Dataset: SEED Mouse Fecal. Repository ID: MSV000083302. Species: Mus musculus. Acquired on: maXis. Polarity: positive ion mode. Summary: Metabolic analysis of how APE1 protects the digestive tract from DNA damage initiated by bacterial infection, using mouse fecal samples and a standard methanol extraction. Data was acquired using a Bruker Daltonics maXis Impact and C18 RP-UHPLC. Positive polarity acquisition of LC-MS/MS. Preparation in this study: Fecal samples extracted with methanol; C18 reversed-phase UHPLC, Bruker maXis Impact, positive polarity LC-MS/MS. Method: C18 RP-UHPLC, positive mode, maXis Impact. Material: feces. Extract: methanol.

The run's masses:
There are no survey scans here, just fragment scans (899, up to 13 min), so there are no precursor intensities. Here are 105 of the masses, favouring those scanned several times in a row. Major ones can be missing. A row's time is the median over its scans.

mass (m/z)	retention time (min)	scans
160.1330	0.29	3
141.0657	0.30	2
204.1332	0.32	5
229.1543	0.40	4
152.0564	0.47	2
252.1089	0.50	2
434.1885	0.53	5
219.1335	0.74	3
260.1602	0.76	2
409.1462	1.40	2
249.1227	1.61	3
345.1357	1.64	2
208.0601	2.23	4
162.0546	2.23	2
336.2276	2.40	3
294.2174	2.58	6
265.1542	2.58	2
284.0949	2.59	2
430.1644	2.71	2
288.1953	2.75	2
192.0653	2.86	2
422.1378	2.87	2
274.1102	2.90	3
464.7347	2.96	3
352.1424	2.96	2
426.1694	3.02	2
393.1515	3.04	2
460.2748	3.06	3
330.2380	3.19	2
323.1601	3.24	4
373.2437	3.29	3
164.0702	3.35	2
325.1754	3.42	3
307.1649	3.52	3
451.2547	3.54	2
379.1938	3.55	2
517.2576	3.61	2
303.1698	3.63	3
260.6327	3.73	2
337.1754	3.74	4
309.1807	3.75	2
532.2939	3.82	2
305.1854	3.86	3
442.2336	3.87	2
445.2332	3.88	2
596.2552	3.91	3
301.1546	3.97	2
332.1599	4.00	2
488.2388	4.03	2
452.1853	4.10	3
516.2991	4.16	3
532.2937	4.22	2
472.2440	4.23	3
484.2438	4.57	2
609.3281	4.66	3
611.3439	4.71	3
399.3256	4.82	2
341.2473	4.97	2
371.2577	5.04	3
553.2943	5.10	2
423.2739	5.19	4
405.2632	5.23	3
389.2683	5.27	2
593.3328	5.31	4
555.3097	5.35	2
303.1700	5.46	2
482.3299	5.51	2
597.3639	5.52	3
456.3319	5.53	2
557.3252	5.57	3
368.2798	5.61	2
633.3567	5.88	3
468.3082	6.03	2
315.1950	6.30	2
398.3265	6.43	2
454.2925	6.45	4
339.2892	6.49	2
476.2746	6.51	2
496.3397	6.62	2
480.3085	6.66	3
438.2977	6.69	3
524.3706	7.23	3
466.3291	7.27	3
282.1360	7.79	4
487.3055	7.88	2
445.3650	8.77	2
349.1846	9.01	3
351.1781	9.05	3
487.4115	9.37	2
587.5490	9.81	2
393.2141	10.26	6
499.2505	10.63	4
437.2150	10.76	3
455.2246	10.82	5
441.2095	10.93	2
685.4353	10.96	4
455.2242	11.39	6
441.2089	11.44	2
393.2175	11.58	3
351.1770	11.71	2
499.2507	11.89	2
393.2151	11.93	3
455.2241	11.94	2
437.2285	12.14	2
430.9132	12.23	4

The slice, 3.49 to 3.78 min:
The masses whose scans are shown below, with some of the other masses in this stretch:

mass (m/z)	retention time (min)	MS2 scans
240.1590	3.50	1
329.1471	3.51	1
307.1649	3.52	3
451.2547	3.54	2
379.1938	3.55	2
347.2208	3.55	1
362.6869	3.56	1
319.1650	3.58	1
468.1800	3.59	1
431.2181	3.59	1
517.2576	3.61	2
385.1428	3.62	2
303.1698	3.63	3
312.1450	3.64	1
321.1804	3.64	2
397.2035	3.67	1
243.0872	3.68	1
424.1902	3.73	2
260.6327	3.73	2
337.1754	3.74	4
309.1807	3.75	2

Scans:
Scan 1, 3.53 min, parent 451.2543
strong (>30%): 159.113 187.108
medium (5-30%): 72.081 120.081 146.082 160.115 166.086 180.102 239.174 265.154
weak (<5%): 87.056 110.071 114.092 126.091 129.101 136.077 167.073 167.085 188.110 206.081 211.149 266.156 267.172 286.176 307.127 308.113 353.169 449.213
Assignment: Likely formula C22H34N4O6 ([M+H]+, ion C22H35N4O6+). Confidence 0.95. Likely class: Polypeptides.
Fragment ions: 353.169 = C17H25N2O6+ loss of C5H10N2 | 265.154 = C14H21N2O3+ loss of C8H14N2O3 | 239.174 = C13H23N2O2+ | 187.108 = C8H15N2O3+ | 180.102 = C10H14NO2+ | 166.086 = C9H12NO2+ | 159.113 = C7H15N2O2+ | 120.081 = C8H10N+ | 72.081 = C4H10N+
Candidates for C22H34N4O6 [M+H]+, with the chance of each: CC(C)C(NC(=O)C(N)CO)C(=O)NC(C(=O)NC(Cc1ccccc1)C(=O)O)C(C)C (in silico): 22% | something else: 78%

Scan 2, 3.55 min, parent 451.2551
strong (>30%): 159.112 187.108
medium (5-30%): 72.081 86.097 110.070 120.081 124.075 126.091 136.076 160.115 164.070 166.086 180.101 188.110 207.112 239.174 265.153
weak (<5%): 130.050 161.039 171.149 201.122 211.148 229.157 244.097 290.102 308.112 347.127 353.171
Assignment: Likely formula C22H34N4O6 ([M+H]+, ion C22H35N4O6+). Confidence 0.93. Likely class: Polypeptides.
Fragment ions: 353.171 = C17H25N2O6+ loss of C5H10N2 | 308.112 = C15H18NO6+ loss of C7H17N3 | 290.102 = C15H16NO5+ loss of C7H19N3O | 265.153 = C14H21N2O3+ loss of C8H14N2O3 | 244.097 = C14H14NO3+ | 239.174 = C13H23N2O2+ | 229.157 = C16H21O+ | 211.148 = C16H19+ | 207.112 = C11H15N2O2+ | 187.108 = C8H15N2O3+ | 180.101 = C10H14NO2+ | 171.149 = C9H19N2O+ | 166.086 = C9H12NO2+ | 164.070 = C9H10NO2+ | 159.112 = C7H15N2O2+ | 136.076 = C8H10NO+ | 130.050 = C5H8NO3+ | 126.091 = C7H12NO+ | 124.075 = C7H10NO+ | 120.081 = C8H10N+ | 86.097 = C5H12N+ | 72.081 = C4H10N+
Candidates for C22H34N4O6 [M+H]+, with the chance of each: CC(C)C(NC(=O)C(N)CO)C(=O)NC(C(=O)NC(Cc1ccccc1)C(=O)O)C(C)C (in silico): 22% | something else: 78%

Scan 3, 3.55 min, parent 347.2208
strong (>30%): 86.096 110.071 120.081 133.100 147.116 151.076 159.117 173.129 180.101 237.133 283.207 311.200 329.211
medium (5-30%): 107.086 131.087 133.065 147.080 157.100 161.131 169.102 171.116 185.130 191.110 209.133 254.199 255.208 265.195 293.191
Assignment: Neutral losses: 2 H2O to 311.200. Low-mass fragments fit 159.117 C12H15+, 151.076 C9H11O2+, 147.116 C11H15+, 120.081 C8H10N+, 110.071 C5H8N3+, 86.096 C5H12N+. Possible markers: 120.081 (phenylalanine immonium), 110.071 (histidine immonium), 86.096 (leucine or isoleucine immonium).

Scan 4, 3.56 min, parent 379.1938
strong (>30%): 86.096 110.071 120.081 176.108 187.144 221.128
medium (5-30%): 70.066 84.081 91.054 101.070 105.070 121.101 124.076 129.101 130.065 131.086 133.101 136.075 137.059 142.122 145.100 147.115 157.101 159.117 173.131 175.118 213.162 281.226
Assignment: Low-mass fragments fit 157.101 C12H13+, 145.100 C11H13+, 142.122 C8H16NO+, 136.075 C8H10NO+, 133.101 C10H13+, 131.086 C10H11+, 130.065 C9H8N+, 121.101 C9H13+, 120.081 C8H10N+, 110.071 C5H8N3+, 101.070 C4H9N2O+, 91.054 C7H7+, 86.096 C5H12N+, 84.081 C5H10N+. Possible markers: 136.075 (tyrosine immonium), 130.065 (indole methylene), 120.081 (phenylalanine immonium).

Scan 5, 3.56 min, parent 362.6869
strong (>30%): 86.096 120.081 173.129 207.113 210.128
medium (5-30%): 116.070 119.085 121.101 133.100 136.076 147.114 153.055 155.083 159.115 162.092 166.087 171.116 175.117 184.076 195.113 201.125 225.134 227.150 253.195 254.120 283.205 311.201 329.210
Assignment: Low-mass fragments fit 153.055 C8H9O3+, 121.101 C9H13+, 120.081 C8H10N+, 119.085 C9H11+, 116.070 C5H10NO2+, 86.096 C5H12N+. Possible markers: 120.081 (phenylalanine immonium), 86.096 (leucine or isoleucine immonium).

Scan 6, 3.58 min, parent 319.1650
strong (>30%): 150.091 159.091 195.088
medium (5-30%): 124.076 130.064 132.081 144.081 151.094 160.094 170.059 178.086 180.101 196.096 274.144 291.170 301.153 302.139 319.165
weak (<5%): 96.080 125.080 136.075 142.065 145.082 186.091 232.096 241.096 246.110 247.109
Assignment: Ion formula C17H23N2O4+; adduct and structure open. Confidence 0.93.
Fragment ions: 319.165 = C17H23N2O4+ precursor | 302.139 = C17H20NO4+ loss of NH3 | 301.153 = C17H21N2O3+ loss of H2O | 291.170 = C16H23N2O3+ loss of CO | 274.144 = C16H20NO3+ loss of CH3NO | 241.096 = C14H13N2O2+ | 196.096 = C10H14NO3+ loss of C7H9NO | 195.088 = C10H13NO3+• | 180.101 = C10H14NO2+ loss of C7H9NO2 | 178.086 = C10H12NO2+ loss of C7H11NO2 | 170.059 = C11H8NO+ loss of C6H15NO3 | 159.091 = C10H11N2+ loss of C7H12O4 | 150.091 = C9H12NO+ loss of C8H11NO3 | 144.081 = C10H10N+ loss of C7H13NO4 | 142.065 = C10H8N+ loss of C7H15NO4 | 132.081 = C9H10N+ loss of C8H13NO4 | 130.064 = C9H8N+ loss of C8H15NO4 | 124.076 = C7H10NO+ loss of C10H13NO3

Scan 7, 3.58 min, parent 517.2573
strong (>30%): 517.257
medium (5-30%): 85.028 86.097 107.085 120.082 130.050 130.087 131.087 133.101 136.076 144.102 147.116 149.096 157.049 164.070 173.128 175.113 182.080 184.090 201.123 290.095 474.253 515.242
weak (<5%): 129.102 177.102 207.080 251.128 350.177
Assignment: Low-mass fragments fit 173.128 C8H17N2O2+, 149.096 C10H13O+, 147.116 C11H15+, 144.102 C7H14NO2+, 133.101 C10H13+, 130.050 C5H8NO3+, 129.102 C6H13N2O+, 107.085 C8H11+, 86.097 C5H12N+, 85.028 C4H5O2+. Possible markers: 86.097 (leucine or isoleucine immonium).

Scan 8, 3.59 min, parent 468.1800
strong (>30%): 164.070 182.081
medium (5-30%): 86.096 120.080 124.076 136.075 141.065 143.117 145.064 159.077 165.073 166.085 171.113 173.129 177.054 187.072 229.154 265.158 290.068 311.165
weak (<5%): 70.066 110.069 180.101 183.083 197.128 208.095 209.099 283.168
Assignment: Low-mass fragments fit 171.113 C8H15N2O2+, 143.117 C7H15N2O+, 141.065 C6H9N2O2+, 124.076 C7H10NO+, 120.080 C8H10N+, 86.096 C5H12N+.

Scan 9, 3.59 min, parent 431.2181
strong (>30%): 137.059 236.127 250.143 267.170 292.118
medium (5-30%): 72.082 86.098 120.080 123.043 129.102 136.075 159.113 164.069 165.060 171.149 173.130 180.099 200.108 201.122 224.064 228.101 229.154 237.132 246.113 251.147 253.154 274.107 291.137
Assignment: Likely formula C23H30N2O6 ([M+H]+, ion C23H31N2O6+). Confidence 0.83. Likely class: Phenols. This scan alone may not settle the call.
Fragment ions: 292.118 = C15H18NO5+ loss of C8H13NO | 291.137 = C20H19O2+ | 274.107 = C15H16NO4+ loss of C8H15NO2 | 267.170 = C14H23N2O3+ loss of C9H8O3 | 253.154 = C13H21N2O3+ loss of C10H10O3 | 250.143 = C14H20NO3+ loss of C9H11NO3 | 236.127 = C13H18NO3+ loss of C10H13NO3 | 229.154 = C11H21N2O3+ | 228.101 = C14H14NO2+ | 201.122 = C9H17N2O3+ | 171.149 = C9H19N2O+ | 159.113 = C7H15N2O2+ | 137.059 = C8H9O2+ | 136.075 = C8H10NO+ | 129.102 = C6H13N2O+ | 123.043 = C7H7O2+ | 120.080 = C8H10N+
Candidates for C23H30N2O6 [M+H]+, with the chance of each: COc1cc(CCC(=O)NCCCCNC(=O)CCc2ccc(O)c(O)c2)ccc1O (in silico): 16% | something else: 84%

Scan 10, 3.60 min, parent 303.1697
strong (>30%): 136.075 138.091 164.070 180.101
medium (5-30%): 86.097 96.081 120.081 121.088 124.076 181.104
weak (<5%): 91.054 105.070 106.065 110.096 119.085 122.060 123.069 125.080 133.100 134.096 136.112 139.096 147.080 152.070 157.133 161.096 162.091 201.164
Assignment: Tentative composition C17H23N2O3+. This scan alone may not settle the call. Confidence 0.70.
Fragment ions: 180.101 = C10H14NO2+ loss of C7H9NO | 164.070 = C9H10NO2+ loss of C8H13NO | 162.091 = C10H12NO+ loss of C7H11NO2 | 138.091 = C8H12NO+ loss of C9H11NO2 | 136.075 = C8H10NO+ loss of C9H13NO2 | 124.076 = C7H10NO+ loss of C10H13NO2 | 120.081 = C8H10N+ loss of C9H13NO3 | 96.081 = C6H10N+ | 86.097 = C5H12N+

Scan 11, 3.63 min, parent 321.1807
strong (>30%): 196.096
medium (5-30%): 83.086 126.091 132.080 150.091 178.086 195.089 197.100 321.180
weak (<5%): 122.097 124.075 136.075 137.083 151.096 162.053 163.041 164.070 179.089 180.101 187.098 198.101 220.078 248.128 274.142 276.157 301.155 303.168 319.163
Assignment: Tentative composition C17H25N2O4+. Confidence 0.81.
Fragment ions: 321.180 = C17H25N2O4+ precursor | 248.128 = C14H18NO3+ loss of C3H7NO | 196.096 = C10H14NO3+ loss of C7H11NO | 178.086 = C10H12NO2+ loss of C7H13NO2 | 164.070 = C9H10NO2+ loss of C8H15NO2 | 150.091 = C9H12NO+ loss of C8H13NO3 | 132.080 = C9H10N+ loss of C8H15NO4 | 126.091 = C7H12NO+ loss of C10H13NO3 | 83.086 = C6H11+

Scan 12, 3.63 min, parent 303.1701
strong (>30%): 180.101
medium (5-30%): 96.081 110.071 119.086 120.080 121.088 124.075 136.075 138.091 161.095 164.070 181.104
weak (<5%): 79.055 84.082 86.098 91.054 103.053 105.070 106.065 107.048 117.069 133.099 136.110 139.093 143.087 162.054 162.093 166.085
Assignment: Ion formula C17H23N2O3+; adduct and structure open. Confidence 0.99.
Fragment ions: 180.101 = C10H14NO2+ loss of C7H9NO | 164.070 = C9H10NO2+ loss of C8H13NO | 162.054 = C9H8NO2+ loss of C8H15NO | 161.095 = C11H13O+ loss of C6H10N2O2 | 138.091 = C8H12NO+ loss of C9H11NO2 | 136.075 = C8H10NO+ loss of C9H13NO2 | 124.075 = C7H10NO+ loss of C10H13NO2 | 120.080 = C8H10N+ loss of C9H13NO3 | 119.086 = C9H11+ loss of C8H12N2O3 | 96.081 = C6H10N+ | 91.054 = C7H7+

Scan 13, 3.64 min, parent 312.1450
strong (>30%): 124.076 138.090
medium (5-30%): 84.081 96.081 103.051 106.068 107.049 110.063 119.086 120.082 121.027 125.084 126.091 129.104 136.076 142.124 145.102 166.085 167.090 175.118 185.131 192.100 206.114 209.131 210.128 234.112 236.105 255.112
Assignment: Low-mass fragments fit 126.091 C7H12NO+, 124.076 C7H10NO+, 119.086 C9H11+, 107.049 C7H7O+, 96.081 C6H10N+.

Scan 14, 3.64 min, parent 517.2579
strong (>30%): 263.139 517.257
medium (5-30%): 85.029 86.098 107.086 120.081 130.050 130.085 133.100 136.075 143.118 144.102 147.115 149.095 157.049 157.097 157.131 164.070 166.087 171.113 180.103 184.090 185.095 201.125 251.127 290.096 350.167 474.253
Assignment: Neutral losses: HNCO to 474.253. Low-mass fragments fit 171.113 C8H15N2O2+, 157.097 C7H13N2O2+, 157.049 C7H9O4+, 144.102 C7H14NO2+, 143.118 C7H15N2O+, 136.075 C8H10NO+, 130.050 C5H8NO3+, 120.081 C8H10N+, 107.086 C8H11+, 85.029 C4H5O2+. Possible markers: 136.075 (tyrosine immonium), 120.081 (phenylalanine immonium).

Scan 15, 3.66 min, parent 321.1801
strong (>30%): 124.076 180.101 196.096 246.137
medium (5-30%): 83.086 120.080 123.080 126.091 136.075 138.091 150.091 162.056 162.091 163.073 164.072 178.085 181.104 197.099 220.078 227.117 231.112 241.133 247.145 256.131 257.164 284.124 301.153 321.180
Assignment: Tentative composition C17H25N2O4+. This scan alone may not settle the call. Confidence 0.79.
Fragment ions: 321.180 = C17H25N2O4+ precursor | 257.164 = C16H21N2O+ loss of CH2O2 + H2O | 246.137 = C14H18N2O2+• | 241.133 = C15H17N2O+ | 231.112 = C13H15N2O2+ loss of C4H10O2 | 227.117 = C14H15N2O+ | 196.096 = C10H14NO3+ loss of C7H11NO | 180.101 = C10H14NO2+ loss of C7H11NO2 | 162.091 = C10H12NO+ loss of C7H13NO3 | 150.091 = C9H12NO+ loss of C8H13NO3 | 138.091 = C8H12NO+ loss of C9H13NO3 | 136.075 = C8H10NO+ loss of C9H15NO3 | 126.091 = C7H12NO+ loss of C10H13NO3 | 124.076 = C7H10NO+ loss of C10H15NO3 | 123.080 = C8H11O+ loss of C9H14N2O3 | 120.080 = C8H10N+ | 83.086 = C6H11+

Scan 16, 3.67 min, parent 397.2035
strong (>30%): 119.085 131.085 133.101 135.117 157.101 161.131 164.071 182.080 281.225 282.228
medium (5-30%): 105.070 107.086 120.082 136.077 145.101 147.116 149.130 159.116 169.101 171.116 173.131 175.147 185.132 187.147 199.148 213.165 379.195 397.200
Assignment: Candidate ion formulas, none certain: C24H30ClN2O+ 0.58; C23H30N2O2P+ 0.14. The first would be C24H29ClN2O as [M+H]+. Under C24H30ClN2O+: assigned ions: 281.225 C21H29+, 199.148 C15H19+, 187.147 C14H19+, 185.132 C14H17+, 175.147 C13H19+, 173.131 C13H17+, 171.116 C13H15+, 169.101 C13H13+, 159.116 C12H15+, 157.101 C12H13+, 147.116 C11H15+, 145.101 C11H13+, 135.117 C10H15+, 133.101 C10H13+, 131.085 C10H11+, 119.085 C9H11+, 107.086 C8H11+, 105.070 C8H9+.

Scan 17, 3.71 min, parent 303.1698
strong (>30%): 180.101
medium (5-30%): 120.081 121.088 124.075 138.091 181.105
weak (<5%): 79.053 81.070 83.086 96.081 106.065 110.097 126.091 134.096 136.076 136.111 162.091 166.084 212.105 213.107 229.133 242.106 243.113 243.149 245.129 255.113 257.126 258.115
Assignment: Tentative composition C17H23N2O3+. Confidence 0.53.
Fragment ions: 180.101 = C10H14NO2+ loss of C7H9NO | 138.091 = C8H12NO+ loss of C9H11NO2 | 124.075 = C7H10NO+ loss of C10H13NO2 | 120.081 = C8H10N+ loss of C9H13NO3

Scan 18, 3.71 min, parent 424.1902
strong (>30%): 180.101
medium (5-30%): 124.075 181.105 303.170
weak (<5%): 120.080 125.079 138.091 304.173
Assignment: Candidate ion formulas, none certain: C20H30N3O5S+ 0.54. The first would be C20H29N3O5S as [M+H]+. Under C20H30N3O5S+: peaks explained: 303.170 C17H23N2O3+, 180.101 C10H14NO2+, 124.075 C7H10NO+.

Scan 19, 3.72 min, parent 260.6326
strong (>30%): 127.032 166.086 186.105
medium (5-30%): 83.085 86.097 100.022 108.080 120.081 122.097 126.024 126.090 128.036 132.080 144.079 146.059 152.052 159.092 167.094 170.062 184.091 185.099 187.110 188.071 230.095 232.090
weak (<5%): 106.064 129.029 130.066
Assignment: Unknown.

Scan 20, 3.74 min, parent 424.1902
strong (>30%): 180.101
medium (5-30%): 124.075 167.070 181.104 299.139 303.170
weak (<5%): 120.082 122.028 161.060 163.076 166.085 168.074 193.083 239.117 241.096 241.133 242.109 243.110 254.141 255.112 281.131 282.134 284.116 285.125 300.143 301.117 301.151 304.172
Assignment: Low-mass fragments fit 167.070 C9H11O3+, 124.075 C7H10NO+. Candidate ion formulas, none certain: C20H30N3O5S+ 0.12.

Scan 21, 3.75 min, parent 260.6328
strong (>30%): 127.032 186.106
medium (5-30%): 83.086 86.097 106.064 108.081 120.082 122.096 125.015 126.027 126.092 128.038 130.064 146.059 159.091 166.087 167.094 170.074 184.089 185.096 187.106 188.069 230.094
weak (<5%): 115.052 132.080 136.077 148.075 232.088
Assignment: Unassigned.

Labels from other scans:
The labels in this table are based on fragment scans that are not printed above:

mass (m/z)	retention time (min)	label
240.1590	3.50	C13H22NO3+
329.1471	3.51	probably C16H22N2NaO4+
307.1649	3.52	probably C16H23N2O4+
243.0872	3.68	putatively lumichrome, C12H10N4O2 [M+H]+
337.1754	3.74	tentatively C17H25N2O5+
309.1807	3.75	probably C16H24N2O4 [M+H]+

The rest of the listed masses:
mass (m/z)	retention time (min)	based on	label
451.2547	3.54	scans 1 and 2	probably C22H34N4O6 [M+H]+
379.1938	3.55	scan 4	no label
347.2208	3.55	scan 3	no label
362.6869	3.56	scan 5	no label
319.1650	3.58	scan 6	C17H23N2O4+
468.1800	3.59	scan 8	no label
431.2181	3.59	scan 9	probably C23H30N2O6 [M+H]+
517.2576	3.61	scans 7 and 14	no label
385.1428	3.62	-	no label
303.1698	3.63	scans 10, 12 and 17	tentatively C17H23N2O3+
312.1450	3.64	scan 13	no label
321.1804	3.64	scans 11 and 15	tentatively C17H25N2O4+
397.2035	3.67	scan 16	no label
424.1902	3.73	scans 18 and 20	no label
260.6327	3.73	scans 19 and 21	no label